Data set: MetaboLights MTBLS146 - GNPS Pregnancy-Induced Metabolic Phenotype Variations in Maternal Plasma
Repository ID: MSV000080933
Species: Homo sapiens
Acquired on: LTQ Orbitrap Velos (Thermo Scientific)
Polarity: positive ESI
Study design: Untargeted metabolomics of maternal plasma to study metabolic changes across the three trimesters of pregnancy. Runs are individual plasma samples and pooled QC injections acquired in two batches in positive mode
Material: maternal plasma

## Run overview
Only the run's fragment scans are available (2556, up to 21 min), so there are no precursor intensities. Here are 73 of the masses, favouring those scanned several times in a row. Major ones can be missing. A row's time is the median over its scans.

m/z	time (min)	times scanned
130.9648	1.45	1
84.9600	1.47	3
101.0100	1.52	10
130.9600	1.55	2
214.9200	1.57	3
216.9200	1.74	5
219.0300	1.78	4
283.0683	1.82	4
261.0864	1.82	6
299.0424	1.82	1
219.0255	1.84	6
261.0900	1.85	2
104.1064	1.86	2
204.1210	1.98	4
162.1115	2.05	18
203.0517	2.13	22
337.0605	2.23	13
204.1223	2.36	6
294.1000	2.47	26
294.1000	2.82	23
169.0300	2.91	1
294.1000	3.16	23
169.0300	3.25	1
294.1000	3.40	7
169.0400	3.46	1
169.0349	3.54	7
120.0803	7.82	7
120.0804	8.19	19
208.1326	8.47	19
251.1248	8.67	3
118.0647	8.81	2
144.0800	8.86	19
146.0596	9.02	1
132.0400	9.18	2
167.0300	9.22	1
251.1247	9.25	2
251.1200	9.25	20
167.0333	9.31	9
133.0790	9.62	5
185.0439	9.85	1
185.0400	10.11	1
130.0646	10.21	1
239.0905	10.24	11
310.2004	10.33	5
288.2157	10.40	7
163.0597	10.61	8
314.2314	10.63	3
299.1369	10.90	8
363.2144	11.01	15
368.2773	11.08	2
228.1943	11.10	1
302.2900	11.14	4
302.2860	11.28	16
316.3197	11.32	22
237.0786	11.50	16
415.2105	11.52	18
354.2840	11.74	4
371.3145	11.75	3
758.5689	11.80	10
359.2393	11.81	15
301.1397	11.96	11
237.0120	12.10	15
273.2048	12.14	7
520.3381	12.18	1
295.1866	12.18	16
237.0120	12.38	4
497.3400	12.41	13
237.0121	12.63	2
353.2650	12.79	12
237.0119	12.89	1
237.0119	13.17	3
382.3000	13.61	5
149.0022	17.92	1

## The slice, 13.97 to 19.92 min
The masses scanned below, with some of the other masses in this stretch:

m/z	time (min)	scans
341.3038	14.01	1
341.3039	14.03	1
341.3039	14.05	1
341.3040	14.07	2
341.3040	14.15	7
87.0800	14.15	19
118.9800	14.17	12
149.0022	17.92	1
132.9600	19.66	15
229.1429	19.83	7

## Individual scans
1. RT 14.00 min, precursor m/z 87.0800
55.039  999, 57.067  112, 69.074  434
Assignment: Tentative composition C5H11O+. This scan alone may not settle the call. Some main peaks are unassigned, so the spectrum may be mixed.

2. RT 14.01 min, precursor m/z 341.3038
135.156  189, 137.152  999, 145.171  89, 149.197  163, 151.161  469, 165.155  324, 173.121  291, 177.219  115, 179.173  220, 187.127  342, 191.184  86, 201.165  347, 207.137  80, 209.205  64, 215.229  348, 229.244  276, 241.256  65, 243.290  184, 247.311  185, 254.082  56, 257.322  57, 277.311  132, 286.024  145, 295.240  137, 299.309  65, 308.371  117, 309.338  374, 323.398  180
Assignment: Tentative composition C21H41O3+. This scan alone may not settle the call. Some main peaks are unassigned, so the spectrum may be mixed.

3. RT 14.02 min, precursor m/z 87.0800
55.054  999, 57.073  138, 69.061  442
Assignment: Likely formula C5H10O ([M+H]+, ion C5H11O+). Estimated probability 0.85. Likely class: Organooxygen compounds. This scan alone may not settle the call.
Ranked candidates for C5H10O [M+H]+: Isovaleraldehyde, CC(C)CC=O, p=0.14; 2-methylbutanal, CCC(C)C=O, p=0.07; 2-methyl-3-buten-2-ol, C=CC(C)(C)O, p=0.05; 2-penten-1-ol, CCC=CCO, p=0.03; other, p=0.71
Assigned peaks: 55.054 C4H7+

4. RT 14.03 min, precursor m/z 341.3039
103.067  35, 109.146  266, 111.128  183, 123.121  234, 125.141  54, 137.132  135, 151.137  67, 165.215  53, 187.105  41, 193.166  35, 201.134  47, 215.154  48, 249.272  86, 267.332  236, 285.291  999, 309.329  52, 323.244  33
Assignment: Tentative composition C21H41O3+. This scan alone may not settle the call. Some main peaks are unassigned, so the spectrum may be mixed.

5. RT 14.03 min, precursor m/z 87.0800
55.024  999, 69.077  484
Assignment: Tentative composition C5H11O+. This scan alone may not settle the call. Some main peaks are unassigned, so the spectrum may be mixed.

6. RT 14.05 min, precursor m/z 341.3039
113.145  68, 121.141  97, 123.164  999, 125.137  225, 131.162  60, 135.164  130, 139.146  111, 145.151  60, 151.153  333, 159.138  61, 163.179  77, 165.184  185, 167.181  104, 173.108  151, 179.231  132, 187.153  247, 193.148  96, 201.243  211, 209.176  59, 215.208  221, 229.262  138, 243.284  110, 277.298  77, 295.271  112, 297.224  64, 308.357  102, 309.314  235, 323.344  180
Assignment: Tentative composition C21H41O3+. This scan alone may not settle the call. Some main peaks are unassigned, so the spectrum may be mixed.

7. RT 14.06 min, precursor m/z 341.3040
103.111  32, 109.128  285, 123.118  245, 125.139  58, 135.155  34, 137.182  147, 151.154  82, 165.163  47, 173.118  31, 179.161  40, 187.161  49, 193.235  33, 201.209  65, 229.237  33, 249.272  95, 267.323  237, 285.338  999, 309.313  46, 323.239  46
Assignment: Tentative composition C21H41O3+. This scan alone may not settle the call. Some main peaks are unassigned, so the spectrum may be mixed.

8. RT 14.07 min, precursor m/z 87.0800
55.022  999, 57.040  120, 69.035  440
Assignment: Tentative composition C5H11O+. This scan alone may not settle the call. Some main peaks are unassigned, so the spectrum may be mixed.

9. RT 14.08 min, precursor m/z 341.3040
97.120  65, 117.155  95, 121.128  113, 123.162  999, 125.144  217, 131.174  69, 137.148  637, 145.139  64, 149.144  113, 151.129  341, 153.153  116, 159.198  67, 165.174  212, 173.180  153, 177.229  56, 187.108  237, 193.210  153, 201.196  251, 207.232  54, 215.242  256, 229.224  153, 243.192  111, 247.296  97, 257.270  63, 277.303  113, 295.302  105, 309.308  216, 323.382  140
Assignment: Tentative composition C21H41O3+. This scan alone may not settle the call. Some main peaks are unassigned, so the spectrum may be mixed.

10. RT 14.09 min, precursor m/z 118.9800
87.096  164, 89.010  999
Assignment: Likely inorganic or metal-containing ion. This scan alone may not settle the call. Estimated probability 0.78.

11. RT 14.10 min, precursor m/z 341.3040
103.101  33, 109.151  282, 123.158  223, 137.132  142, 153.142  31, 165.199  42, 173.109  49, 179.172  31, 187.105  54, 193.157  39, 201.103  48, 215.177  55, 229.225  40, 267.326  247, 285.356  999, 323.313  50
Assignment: Tentative composition C21H41O3+. This scan alone may not settle the call. Some main peaks are unassigned, so the spectrum may be mixed.

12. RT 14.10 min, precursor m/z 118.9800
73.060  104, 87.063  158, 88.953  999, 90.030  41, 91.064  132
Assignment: Likely inorganic or metal-containing ion. This scan alone may not settle the call. Estimated probability 0.78.

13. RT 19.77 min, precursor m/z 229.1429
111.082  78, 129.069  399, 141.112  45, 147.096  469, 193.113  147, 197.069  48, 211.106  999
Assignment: Tentative composition C12H21O4+. This scan alone may not settle the call. Some main peaks are unassigned, so the spectrum may be mixed.

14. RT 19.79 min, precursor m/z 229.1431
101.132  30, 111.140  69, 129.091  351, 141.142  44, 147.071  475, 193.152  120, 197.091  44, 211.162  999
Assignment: Tentative composition C12H21O4+. This scan alone may not settle the call. Some main peaks are unassigned, so the spectrum may be mixed.

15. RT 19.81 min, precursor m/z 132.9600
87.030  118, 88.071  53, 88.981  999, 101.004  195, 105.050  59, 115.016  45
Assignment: Likely inorganic or metal-containing ion. This scan alone may not settle the call. Estimated probability 0.78.

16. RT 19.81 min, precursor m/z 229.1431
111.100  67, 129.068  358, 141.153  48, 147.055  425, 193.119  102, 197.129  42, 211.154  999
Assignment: Ion formula C12H21O4+; adduct and structure open. This scan alone may not settle the call. Some main peaks are unassigned, so the spectrum may be mixed.

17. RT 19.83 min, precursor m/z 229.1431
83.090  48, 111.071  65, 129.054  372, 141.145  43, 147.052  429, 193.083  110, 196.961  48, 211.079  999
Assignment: Tentative composition C12H21O4+. This scan alone may not settle the call. Some main peaks are unassigned, so the spectrum may be mixed.

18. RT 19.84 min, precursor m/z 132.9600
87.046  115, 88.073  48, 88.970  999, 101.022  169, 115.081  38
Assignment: Likely inorganic or metal-containing ion. This scan alone may not settle the call. Estimated probability 0.78.

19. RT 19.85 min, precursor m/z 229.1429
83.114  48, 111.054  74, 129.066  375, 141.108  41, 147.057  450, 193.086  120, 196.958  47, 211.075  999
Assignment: Ion formula C12H21O4+; adduct and structure open. This scan alone may not settle the call. Some main peaks are unassigned, so the spectrum may be mixed.

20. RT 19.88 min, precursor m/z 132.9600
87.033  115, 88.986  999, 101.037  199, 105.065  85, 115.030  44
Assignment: Likely inorganic or metal-containing ion. This scan alone may not settle the call. Estimated probability 0.78.

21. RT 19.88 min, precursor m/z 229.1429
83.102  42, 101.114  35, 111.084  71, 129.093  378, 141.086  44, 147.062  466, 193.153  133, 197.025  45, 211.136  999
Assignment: Tentative composition C12H21O4+. This scan alone may not settle the call.

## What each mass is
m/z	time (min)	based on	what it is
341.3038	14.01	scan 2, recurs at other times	tentatively C21H41O3+ (the spectrum may be mixed) (perhaps background, or a peak's tail)
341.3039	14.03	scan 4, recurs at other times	tentatively C21H41O3+ (the spectrum may be mixed) (perhaps background, or a peak's tail)
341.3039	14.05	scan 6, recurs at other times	tentatively C21H41O3+ (the spectrum may be mixed) (perhaps background, or a peak's tail)
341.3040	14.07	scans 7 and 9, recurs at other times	tentatively C21H41O3+ (the spectrum may be mixed) (perhaps background, or a peak's tail)
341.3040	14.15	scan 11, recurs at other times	tentatively C21H41O3+ (the spectrum may be mixed) (perhaps background, or a peak's tail)
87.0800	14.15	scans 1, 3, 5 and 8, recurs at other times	probably C5H10O [M+H]+ (perhaps background, or a peak's tail)
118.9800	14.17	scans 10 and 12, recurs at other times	probably an inorganic or metal-containing ion (perhaps background, or a peak's tail)
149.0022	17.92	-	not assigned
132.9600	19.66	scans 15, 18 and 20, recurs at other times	probably an inorganic or metal-containing ion (perhaps background, or a peak's tail)
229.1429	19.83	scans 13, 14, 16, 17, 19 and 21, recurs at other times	tentatively C12H21O4+ (the spectrum may be mixed) (perhaps background, or a peak's tail)